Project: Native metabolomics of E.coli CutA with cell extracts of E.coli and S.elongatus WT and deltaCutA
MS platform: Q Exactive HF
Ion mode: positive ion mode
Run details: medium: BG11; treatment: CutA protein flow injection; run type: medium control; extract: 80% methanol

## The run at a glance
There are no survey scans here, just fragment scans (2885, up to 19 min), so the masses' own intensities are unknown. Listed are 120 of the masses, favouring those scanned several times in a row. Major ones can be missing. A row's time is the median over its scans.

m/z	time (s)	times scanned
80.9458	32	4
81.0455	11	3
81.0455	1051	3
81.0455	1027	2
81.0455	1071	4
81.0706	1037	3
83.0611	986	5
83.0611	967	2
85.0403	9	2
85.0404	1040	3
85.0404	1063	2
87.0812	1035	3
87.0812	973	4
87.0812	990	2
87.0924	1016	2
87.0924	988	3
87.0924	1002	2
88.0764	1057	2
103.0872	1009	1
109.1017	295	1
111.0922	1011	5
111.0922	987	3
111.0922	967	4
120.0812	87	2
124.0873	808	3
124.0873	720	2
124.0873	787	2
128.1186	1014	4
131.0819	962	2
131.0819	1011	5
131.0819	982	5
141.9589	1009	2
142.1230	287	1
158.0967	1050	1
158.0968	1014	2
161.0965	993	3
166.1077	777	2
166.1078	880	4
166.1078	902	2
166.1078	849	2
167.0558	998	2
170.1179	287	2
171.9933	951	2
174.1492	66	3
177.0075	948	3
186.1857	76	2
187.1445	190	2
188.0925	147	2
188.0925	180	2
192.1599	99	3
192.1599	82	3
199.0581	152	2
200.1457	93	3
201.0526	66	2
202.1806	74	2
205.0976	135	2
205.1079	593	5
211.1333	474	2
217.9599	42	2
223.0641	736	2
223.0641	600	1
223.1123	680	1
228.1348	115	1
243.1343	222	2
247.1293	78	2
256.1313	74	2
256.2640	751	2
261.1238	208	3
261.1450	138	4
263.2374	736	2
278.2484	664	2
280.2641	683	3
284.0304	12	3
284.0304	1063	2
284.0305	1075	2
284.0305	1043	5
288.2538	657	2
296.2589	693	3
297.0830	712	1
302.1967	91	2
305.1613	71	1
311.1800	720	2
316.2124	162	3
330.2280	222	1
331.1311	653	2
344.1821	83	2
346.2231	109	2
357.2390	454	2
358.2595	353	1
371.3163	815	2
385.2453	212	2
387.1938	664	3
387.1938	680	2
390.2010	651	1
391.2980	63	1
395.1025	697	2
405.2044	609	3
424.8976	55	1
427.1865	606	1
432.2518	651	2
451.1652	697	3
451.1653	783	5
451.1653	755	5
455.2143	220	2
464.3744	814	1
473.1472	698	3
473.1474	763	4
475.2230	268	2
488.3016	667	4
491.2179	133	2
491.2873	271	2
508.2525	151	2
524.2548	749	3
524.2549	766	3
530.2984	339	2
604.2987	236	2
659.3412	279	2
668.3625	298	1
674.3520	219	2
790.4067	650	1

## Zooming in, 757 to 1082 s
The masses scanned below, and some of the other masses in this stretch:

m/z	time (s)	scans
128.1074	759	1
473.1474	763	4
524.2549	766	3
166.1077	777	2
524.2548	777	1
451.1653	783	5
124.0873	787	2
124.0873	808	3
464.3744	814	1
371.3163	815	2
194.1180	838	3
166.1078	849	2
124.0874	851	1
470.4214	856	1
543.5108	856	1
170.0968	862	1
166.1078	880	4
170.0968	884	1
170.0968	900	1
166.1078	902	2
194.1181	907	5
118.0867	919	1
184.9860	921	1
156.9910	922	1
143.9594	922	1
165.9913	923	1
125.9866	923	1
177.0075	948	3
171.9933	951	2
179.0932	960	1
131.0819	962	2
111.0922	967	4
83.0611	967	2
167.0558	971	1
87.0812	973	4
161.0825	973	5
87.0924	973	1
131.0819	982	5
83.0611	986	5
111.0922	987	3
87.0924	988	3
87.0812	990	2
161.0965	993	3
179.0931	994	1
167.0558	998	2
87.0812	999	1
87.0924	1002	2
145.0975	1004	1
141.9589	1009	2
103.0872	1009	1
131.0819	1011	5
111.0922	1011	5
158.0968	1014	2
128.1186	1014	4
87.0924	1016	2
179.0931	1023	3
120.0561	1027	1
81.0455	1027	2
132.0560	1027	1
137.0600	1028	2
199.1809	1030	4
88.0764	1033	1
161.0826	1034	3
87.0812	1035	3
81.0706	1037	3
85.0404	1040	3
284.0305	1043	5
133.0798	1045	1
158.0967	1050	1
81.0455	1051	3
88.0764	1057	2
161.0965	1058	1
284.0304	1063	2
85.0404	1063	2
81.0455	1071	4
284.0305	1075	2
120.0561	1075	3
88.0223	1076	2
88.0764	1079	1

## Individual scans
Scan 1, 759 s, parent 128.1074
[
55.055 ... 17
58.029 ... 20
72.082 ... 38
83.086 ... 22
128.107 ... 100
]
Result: Composition C7H14NO+; not identified further. Confidence 0.99.
Peak formulas, by exact mass: 128.107 C7H14NO+ precursor; 83.086 C6H11+ (CH3NO lost); 72.082 C4H10N+ (C3H4O lost); 58.029 C2H4NO+ (C5H10 lost); 55.055 C4H7+ (C3H7NO lost)

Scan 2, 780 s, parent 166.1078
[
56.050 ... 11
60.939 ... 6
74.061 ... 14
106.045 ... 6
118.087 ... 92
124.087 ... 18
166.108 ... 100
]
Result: Composition C6H16NO4+; not identified further. Confidence 1.00.
Peak formulas, by exact mass: 166.108 C6H16NO4+ precursor; 118.087 C5H12NO2+ (CH4O2 lost); 74.061 C3H8NO+ (C3H8O3 lost); 56.050 C3H6N+
Structure candidates for C6H15NO4 [M+H]+, most likely first: 2-hydroxy-N,N-bis(2-hydroxyethyl)ethanamine oxide, [O-][N+](CCO)(CCO)CCO (0.36); something else (0.64)

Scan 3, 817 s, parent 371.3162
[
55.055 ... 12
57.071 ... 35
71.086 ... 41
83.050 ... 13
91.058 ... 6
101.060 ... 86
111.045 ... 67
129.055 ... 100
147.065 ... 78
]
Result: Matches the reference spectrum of Di(2-ethylhexyl) adipate. Formula C22H42O4, ion [M+H]+, structure CCCCC(CC)COC(=O)CCCCC(=O)OCC(CC)CCCC.
Peak formulas, by exact mass: 147.065 C6H11O4+; 129.055 C6H9O3+; 111.045 C6H7O2+; 101.060 C5H9O2+; 83.050 C5H7O+; 71.086 C5H11+; 57.071 C4H9+ (*CCCC); 55.055 C4H7+

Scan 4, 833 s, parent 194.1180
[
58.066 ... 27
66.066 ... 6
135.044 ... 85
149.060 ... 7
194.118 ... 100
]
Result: Likely formula C11H15NO2 ([M+H]+, ion C11H16NO2+). Confidence 0.93.
Peak formulas, by exact mass: 194.118 C11H16NO2+ precursor; 149.060 C9H9O2+ (C2H7N lost); 135.044 C8H7O2+ (C3H9N lost); 58.066 C3H8N+
Structure candidates for C11H15NO2 [M+H]+, most likely first: 1,3-Benzodioxolylbutanamine, CCC(N)Cc1ccc2c(c1)OCO2 (0.12); something else (0.88)

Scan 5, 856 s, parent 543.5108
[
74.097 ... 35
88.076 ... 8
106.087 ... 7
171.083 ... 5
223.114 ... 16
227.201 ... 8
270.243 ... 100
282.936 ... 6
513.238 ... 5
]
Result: Likely formula C32H63NO4 ([M+NH4]+, ion C32H67N2O4+). Confidence 0.73.
Peak formulas, by exact mass: 270.243 C16H32NO2+; 227.201 C14H27O2+; 106.087 C4H12NO2+; 88.076 C4H10NO+; 74.097 C4H12N+
Structure candidates for C32H63NO4 [M+NH4]+, most likely first: CCCCCCCCCCCCCCCC(=O)OCCN(CCO)C(=O)CCCCCCCCCCC (in silico) (0.20); something else (0.80)

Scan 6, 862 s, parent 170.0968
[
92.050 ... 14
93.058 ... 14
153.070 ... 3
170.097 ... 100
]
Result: Composition C12H12N+; not identified further. Confidence 1.00.
Peak formulas, by exact mass: 170.097 C12H12N+ precursor; 153.070 C12H9+ (NH3 lost); 93.058 C6H7N+•; 92.050 C6H6N+ (C6H6 lost)

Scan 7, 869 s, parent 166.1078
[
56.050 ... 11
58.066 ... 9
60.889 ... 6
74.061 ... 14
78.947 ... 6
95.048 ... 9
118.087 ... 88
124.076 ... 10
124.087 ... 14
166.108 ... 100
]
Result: Composition C6H16NO4+; not identified further. Confidence 1.00. Likely class: Organonitrogen compounds.
Peak formulas, by exact mass: 166.108 C6H16NO4+ precursor; 118.087 C5H12NO2+ (CH4O2 lost); 74.061 C3H8NO+ (C3H8O3 lost); 58.066 C3H8N+; 56.050 C3H6N+
Structure candidates for C6H15NO4 [M+H]+, most likely first: 2-hydroxy-N,N-bis(2-hydroxyethyl)ethanamine oxide, [O-][N+](CCO)(CCO)CCO (0.51); something else (0.49)

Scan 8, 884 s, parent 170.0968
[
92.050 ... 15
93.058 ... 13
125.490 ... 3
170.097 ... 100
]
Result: Composition C12H12N+; not identified further. Confidence 1.00.
Peak formulas, by exact mass: 170.097 C12H12N+ precursor; 93.058 C6H7N+•; 92.050 C6H6N+ (C6H6 lost)

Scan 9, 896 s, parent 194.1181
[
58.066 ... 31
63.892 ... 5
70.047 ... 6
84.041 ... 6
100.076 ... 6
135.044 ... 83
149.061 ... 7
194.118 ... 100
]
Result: Likely formula C11H15NO2 ([M+H]+, ion C11H16NO2+). Confidence 0.95.
Peak formulas, by exact mass: 194.118 C11H16NO2+ precursor; 149.061 C9H9O2+ (C2H7N lost); 135.044 C8H7O2+ (C3H9N lost); 100.076 C5H10NO+ (C6H6O lost); 58.066 C3H8N+

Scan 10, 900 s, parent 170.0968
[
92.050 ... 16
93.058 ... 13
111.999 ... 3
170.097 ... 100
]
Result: Composition C12H12N+; not identified further. Confidence 1.00.
Peak formulas, by exact mass: 170.097 C12H12N+ precursor; 93.058 C6H7N+•; 92.050 C6H6N+ (C6H6 lost)

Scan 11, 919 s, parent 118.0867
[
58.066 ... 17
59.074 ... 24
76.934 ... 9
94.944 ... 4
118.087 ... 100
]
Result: Best ion formula, uncertain: C5H12NO2+. Confidence 0.86.
Peak formulas, by exact mass: 118.087 C5H12NO2+ precursor; 58.066 C3H8N+ (C2H4O2 lost)

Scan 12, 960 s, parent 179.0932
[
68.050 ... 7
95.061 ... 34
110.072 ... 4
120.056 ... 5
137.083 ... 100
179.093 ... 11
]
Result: Composition C8H11N4O+; not identified further. Confidence 1.00.
Peak formulas, by exact mass: 179.093 C8H11N4O+ precursor; 137.083 C6H9N4+ (C2H2O lost); 120.056 C6H6N3+ (C2H5NO lost); 110.072 C5H8N3+ (C3H3NO lost); 95.061 C5H7N2+ (C3H4N2O lost); 68.050 C4H6N+

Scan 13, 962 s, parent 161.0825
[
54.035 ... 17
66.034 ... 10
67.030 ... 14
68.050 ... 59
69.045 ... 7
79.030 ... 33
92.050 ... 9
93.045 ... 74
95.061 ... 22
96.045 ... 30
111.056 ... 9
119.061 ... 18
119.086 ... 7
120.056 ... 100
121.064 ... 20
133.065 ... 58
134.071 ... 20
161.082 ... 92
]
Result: Composition C8H9N4+; not identified further. Confidence 1.00.
Peak formulas, by exact mass: 161.082 C8H9N4+ precursor; 121.064 C6H7N3+•; 120.056 C6H6N3+ (C2H3N lost); 119.061 C7H7N2+ (CH2N2 lost); 95.061 C5H7N2+ (C3H2N2 lost); 93.045 C5H5N2+ (C3H4N2 lost); 92.050 C6H6N+ (C2H3N3 lost); 79.030 C4H3N2+ (C4H6N2 lost); 69.045 C3H5N2+ (C5H4N2 lost); 68.050 C4H6N+ (C4H3N3 lost); 67.030 C3H3N2+ (C5H6N2 lost); 66.034 C4H4N+ (C4H5N3 lost); 54.035 C3H4N+

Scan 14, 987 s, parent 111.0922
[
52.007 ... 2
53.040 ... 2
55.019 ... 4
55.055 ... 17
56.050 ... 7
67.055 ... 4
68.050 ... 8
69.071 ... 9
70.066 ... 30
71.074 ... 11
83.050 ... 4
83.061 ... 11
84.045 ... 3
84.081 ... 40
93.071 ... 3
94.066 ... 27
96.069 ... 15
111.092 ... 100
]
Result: Composition C6H11N2+; not identified further. Confidence 1.00.
Peak formulas, by exact mass: 111.092 C6H11N2+ precursor; 94.066 C6H8N+ (NH3 lost); 84.081 C5H10N+ (HCN lost); 83.061 C4H7N2+ (C2H4 lost); 70.066 C4H8N+ (C2H3N lost); 69.071 C5H9+ (CH2N2 lost); 68.050 C4H6N+ (C2H5N lost); 67.055 C5H7+ (CH4N2 lost); 56.050 C3H6N+ (C3H5N lost); 55.055 C4H7+ (C2H4N2 lost)

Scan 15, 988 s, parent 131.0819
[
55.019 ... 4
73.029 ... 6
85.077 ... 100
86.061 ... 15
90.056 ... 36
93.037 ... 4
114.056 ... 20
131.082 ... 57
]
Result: Composition C5H11N2O2+; not identified further. Confidence 1.00.
Peak formulas, by exact mass: 131.082 C5H11N2O2+ precursor; 114.056 C5H8NO2+ (NH3 lost); 90.056 C3H8NO2+ (C2H3N lost); 86.061 C4H8NO+ (CH3NO lost); 85.077 C4H9N2+ (CH2O2 lost); 73.029 C3H5O2+ (C2H6N2 lost); 55.019 C3H3O+ (C2H8N2O lost)

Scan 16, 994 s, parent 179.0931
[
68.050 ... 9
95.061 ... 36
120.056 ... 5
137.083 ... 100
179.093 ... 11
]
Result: Composition C8H11N4O+; not identified further. Confidence 1.00.
Peak formulas, by exact mass: 179.093 C8H11N4O+ precursor; 137.083 C6H9N4+ (C2H2O lost); 120.056 C6H6N3+ (C2H5NO lost); 95.061 C5H7N2+ (C3H4N2O lost); 68.050 C4H6N+

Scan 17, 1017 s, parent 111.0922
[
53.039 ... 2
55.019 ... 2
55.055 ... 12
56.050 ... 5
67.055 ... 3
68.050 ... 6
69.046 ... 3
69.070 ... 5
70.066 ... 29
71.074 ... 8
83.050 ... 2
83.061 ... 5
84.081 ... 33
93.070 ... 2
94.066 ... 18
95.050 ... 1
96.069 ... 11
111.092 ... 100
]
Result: Composition C6H11N2+; not identified further. Confidence 1.00.
Peak formulas, by exact mass: 111.092 C6H11N2+ precursor; 94.066 C6H8N+ (NH3 lost); 84.081 C5H10N+ (HCN lost); 83.061 C4H7N2+ (C2H4 lost); 70.066 C4H8N+ (C2H3N lost); 69.070 C5H9+ (CH2N2 lost); 69.046 C3H5N2+ (C3H6 lost); 68.050 C4H6N+ (C2H5N lost); 67.055 C5H7+ (CH4N2 lost); 56.050 C3H6N+ (C3H5N lost); 55.055 C4H7+ (C2H4N2 lost); 53.039 C4H5+ (C2H6N2 lost)

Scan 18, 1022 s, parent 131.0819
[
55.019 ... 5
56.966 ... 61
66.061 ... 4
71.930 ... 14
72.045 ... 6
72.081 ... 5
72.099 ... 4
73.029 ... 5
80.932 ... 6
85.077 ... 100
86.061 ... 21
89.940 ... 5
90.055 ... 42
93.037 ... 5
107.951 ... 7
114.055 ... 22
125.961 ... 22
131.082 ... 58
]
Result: Composition C5H11N2O2+; not identified further. Confidence 0.99.
Peak formulas, by exact mass: 131.082 C5H11N2O2+ precursor; 114.055 C5H8NO2+ (NH3 lost); 90.055 C3H8NO2+ (C2H3N lost); 86.061 C4H8NO+ (CH3NO lost); 85.077 C4H9N2+ (CH2O2 lost); 73.029 C3H5O2+ (C2H6N2 lost); 72.081 C4H10N+ (CHNO2 lost); 72.045 C3H6NO+ (C2H5NO lost); 55.019 C3H3O+ (C2H8N2O lost)

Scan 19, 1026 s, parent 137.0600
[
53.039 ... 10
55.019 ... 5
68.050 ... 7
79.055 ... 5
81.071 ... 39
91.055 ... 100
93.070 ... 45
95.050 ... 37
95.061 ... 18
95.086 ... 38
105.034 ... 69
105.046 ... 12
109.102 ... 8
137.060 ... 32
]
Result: Composition C8H9O2+; not identified further. Confidence 1.00. Likely class: Benzene and substituted derivatives.
Peak formulas, by exact mass: 137.060 C8H9O2+ precursor; 105.034 C7H5O+ (CH4O lost); 95.050 C6H7O+ (C2H2O lost); 93.070 C7H9+ (CO2 lost); 91.055 C7H7+ (CH2O2 lost); 81.071 C6H9+ (C2O2 lost); 79.055 C6H7+ (C2H2O2 lost); 55.019 C3H3O+ (C5H6O lost); 53.039 C4H5+ (C4H4O2 lost)

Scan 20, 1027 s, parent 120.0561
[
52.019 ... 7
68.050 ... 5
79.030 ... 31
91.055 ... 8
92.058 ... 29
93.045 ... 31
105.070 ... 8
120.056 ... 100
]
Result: Composition C6H6N3+; not identified further. Confidence 0.95.
Peak formulas, by exact mass: 120.056 C6H6N3+ precursor; 93.045 C5H5N2+ (HCN lost); 79.030 C4H3N2+ (C2H3N lost); 52.019 C3H2N+ (C3H4N2 lost)

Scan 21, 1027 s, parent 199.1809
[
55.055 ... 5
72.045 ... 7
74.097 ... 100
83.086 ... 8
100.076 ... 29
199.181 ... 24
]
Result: Likely formula C11H22N2O ([M+H]+, ion C11H23N2O+). Confidence 0.96. Likely class: Organic carbonic acids and derivatives.
Peak formulas, by exact mass: 199.181 C11H23N2O+ precursor; 100.076 C5H10NO+ (C6H13N lost); 83.086 C6H11+; 74.097 C4H12N+; 72.045 C3H6NO+; 55.055 C4H7+
Structure candidates for C11H22N2O [M+H]+, most likely first: 3-cyclohexyl-1,1-diethylurea, CCN(CC)C(=O)NC1CCCCC1 (0.20); something else (0.80)

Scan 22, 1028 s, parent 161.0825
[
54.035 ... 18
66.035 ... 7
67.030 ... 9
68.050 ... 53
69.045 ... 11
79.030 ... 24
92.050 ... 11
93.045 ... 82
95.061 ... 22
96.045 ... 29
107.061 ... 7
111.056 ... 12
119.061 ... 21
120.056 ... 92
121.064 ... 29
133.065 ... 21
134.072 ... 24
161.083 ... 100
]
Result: Composition C8H9N4+; not identified further. Confidence 1.00.
Peak formulas, by exact mass: 161.083 C8H9N4+ precursor; 134.072 C7H8N3+ (HCN lost); 121.064 C6H7N3+•; 120.056 C6H6N3+ (C2H3N lost); 119.061 C7H7N2+ (CH2N2 lost); 107.061 C6H7N2+ (C2H2N2 lost); 95.061 C5H7N2+ (C3H2N2 lost); 93.045 C5H5N2+ (C3H4N2 lost); 92.050 C6H6N+ (C2H3N3 lost); 79.030 C4H3N2+ (C4H6N2 lost); 69.045 C3H5N2+ (C5H4N2 lost); 68.050 C4H6N+ (C4H3N3 lost); 67.030 C3H3N2+ (C5H6N2 lost); 66.035 C4H4N+ (C4H5N3 lost); 54.035 C3H4N+

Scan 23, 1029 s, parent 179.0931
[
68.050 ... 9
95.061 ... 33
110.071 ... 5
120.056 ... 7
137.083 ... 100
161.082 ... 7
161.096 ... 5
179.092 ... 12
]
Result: Composition C8H11N4O+; not identified further. Confidence 1.00.
Peak formulas, by exact mass: 179.092 C8H11N4O+ precursor; 161.082 C8H9N4+ (H2O lost); 137.083 C6H9N4+ (C2H2O lost); 120.056 C6H6N3+ (C2H5NO lost); 110.071 C5H8N3+ (C3H3NO lost); 95.061 C5H7N2+ (C3H4N2O lost); 68.050 C4H6N+

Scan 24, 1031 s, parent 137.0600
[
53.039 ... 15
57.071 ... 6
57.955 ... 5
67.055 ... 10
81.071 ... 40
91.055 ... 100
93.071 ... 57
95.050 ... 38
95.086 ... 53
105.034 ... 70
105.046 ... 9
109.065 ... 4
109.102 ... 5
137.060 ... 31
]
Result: Composition C8H9O2+; not identified further. Confidence 1.00.
Peak formulas, by exact mass: 137.060 C8H9O2+ precursor; 109.065 C7H9O+ (CO lost); 105.034 C7H5O+ (CH4O lost); 95.050 C6H7O+ (C2H2O lost); 93.071 C7H9+ (CO2 lost); 91.055 C7H7+ (CH2O2 lost); 81.071 C6H9+ (C2O2 lost); 67.055 C5H7+ (C3H2O2 lost); 53.039 C4H5+ (C4H4O2 lost)

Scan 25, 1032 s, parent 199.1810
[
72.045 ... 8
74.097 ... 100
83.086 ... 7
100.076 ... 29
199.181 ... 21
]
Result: Likely formula C11H22N2O ([M+H]+, ion C11H23N2O+). Confidence 0.96.
Peak formulas, by exact mass: 199.181 C11H23N2O+ precursor; 100.076 C5H10NO+ (C6H13N lost); 83.086 C6H11+; 74.097 C4H12N+; 72.045 C3H6NO+
Structure candidates for C11H22N2O [M+H]+, most likely first: 3-cyclohexyl-1,1-diethylurea, CCN(CC)C(=O)NC1CCCCC1 (0.20); something else (0.80)

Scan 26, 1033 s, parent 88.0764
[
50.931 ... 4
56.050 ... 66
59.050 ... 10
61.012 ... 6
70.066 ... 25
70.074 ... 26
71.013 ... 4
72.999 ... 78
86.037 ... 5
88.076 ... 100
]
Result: Likely formula C4H9NO ([M+H]+, ion C4H10NO+).

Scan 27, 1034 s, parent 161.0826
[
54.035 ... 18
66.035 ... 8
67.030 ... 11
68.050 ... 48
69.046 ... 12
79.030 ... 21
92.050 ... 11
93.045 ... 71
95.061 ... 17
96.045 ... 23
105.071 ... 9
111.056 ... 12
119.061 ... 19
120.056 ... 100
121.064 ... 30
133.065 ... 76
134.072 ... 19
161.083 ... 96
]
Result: Composition C8H9N4+; not identified further. Confidence 1.00.
Peak formulas, by exact mass: 161.083 C8H9N4+ precursor; 134.072 C7H8N3+ (HCN lost); 121.064 C6H7N3+•; 120.056 C6H6N3+ (C2H3N lost); 119.061 C7H7N2+ (CH2N2 lost); 95.061 C5H7N2+ (C3H2N2 lost); 93.045 C5H5N2+ (C3H4N2 lost); 92.050 C6H6N+ (C2H3N3 lost); 79.030 C4H3N2+ (C4H6N2 lost); 69.046 C3H5N2+ (C5H4N2 lost); 68.050 C4H6N+ (C4H3N3 lost); 67.030 C3H3N2+ (C5H6N2 lost); 66.035 C4H4N+ (C4H5N3 lost); 54.035 C3H4N+

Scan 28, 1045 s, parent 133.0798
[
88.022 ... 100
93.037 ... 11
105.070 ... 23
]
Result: Likely formula C5H12N2S ([M+H]+, ion C5H13N2S+). Confidence 0.98. Likely class: Thioureas.
Peak formulas, by exact mass: 88.022 C3H6NS+ (C2H7N lost)
Structure candidates for C5H12N2S [M+H]+, most likely first: Tetramethylthiourea, CN(C)C(=S)N(C)C (0.55); N,N'-Diethylthiourea, CCNC(=S)NCC (0.04); something else (0.41)

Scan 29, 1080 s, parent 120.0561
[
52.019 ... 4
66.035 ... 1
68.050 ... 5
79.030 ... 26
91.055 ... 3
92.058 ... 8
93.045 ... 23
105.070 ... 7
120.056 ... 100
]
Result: Composition C6H6N3+; not identified further. Confidence 1.00.
Peak formulas, by exact mass: 120.056 C6H6N3+ precursor; 93.045 C5H5N2+ (HCN lost); 79.030 C4H3N2+ (C2H3N lost); 66.035 C4H4N+ (C2H2N2 lost); 52.019 C3H2N+ (C3H4N2 lost)

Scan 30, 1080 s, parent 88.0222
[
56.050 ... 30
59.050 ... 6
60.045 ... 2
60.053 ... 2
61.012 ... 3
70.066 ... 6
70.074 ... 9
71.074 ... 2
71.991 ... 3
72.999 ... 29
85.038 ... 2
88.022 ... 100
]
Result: Likely formula C3H5NS ([M+H]+, ion C3H6NS+). Confidence 0.78.
Peak formulas, by exact mass: 88.022 C3H6NS+ precursor; 71.991 C2H2NS+ (CH4 lost); 61.012 C2H5S+ (HCN lost); 56.050 C3H6N+ (S lost)
Structure candidates for C3H5NS [M+H]+, most likely first: Ethyl isothiocyanate, CCN=C=S (0.16); something else (0.84)

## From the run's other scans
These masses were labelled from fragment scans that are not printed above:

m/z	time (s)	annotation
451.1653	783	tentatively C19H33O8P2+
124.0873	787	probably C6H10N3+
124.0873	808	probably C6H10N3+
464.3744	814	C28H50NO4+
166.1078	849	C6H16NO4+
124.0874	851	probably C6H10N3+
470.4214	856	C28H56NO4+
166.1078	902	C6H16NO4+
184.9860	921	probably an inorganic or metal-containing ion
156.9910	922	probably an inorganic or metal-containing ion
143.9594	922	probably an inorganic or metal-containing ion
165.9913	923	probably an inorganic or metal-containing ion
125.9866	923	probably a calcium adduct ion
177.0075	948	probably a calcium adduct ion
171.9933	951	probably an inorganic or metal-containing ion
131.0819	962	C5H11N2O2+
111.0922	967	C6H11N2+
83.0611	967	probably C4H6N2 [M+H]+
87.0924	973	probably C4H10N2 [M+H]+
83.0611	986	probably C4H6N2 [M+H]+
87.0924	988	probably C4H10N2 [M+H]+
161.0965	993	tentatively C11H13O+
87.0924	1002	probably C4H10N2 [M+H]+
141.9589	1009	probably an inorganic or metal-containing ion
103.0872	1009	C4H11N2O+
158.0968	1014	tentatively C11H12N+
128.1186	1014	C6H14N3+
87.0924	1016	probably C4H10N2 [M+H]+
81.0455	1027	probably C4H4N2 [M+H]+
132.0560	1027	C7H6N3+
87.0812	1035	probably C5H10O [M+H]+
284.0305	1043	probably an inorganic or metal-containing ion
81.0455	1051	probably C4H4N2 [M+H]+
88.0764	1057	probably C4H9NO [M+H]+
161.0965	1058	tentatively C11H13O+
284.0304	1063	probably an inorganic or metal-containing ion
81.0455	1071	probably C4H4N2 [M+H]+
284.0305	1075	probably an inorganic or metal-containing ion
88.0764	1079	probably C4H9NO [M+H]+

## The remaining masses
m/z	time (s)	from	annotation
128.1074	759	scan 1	C7H14NO+
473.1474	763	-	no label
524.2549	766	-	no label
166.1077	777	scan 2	C6H16NO4+
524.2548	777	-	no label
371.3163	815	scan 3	putatively Di(2-ethylhexyl) adipate, C22H42O4 [M+H]+, usually a lab contaminant
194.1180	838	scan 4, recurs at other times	probably C11H15NO2 [M+H]+ (perhaps background, or a peak's tail)
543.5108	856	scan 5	probably C32H63NO4 [M+NH4]+
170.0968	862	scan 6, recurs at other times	C12H12N+ (perhaps background, or a peak's tail)
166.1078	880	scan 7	C6H16NO4+
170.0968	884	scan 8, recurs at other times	C12H12N+ (perhaps background, or a peak's tail)
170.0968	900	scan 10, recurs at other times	C12H12N+ (perhaps background, or a peak's tail)
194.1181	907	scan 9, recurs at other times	probably C11H15NO2 [M+H]+ (perhaps background, or a peak's tail)
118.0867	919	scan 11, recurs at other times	tentatively C5H12NO2+ (perhaps background, or a peak's tail)
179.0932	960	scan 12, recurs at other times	C8H11N4O+ (perhaps background, or a peak's tail)
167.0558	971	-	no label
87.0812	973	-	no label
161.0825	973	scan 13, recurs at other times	C8H9N4+ (perhaps background, or a peak's tail)
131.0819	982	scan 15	C5H11N2O2+
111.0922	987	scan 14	C6H11N2+
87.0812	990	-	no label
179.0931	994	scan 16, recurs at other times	C8H11N4O+ (perhaps background, or a peak's tail)
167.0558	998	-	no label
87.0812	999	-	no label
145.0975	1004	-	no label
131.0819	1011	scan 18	C5H11N2O2+
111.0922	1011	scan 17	C6H11N2+
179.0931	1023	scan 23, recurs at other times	C8H11N4O+ (perhaps background, or a peak's tail)
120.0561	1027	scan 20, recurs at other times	C6H6N3+ (perhaps background, or a peak's tail)
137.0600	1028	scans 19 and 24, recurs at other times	C8H9O2+ (perhaps background, or a peak's tail)
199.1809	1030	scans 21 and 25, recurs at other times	probably C11H22N2O [M+H]+ (perhaps background, or a peak's tail)
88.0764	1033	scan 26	probably C4H9NO [M+H]+
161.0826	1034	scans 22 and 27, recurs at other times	C8H9N4+ (perhaps background, or a peak's tail)
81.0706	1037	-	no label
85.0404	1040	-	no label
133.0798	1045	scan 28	probably C5H12N2S [M+H]+
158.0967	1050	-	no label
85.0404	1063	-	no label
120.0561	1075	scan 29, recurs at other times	C6H6N3+ (perhaps background, or a peak's tail)
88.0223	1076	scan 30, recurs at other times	probably C3H5NS [M+H]+ (perhaps background, or a peak's tail)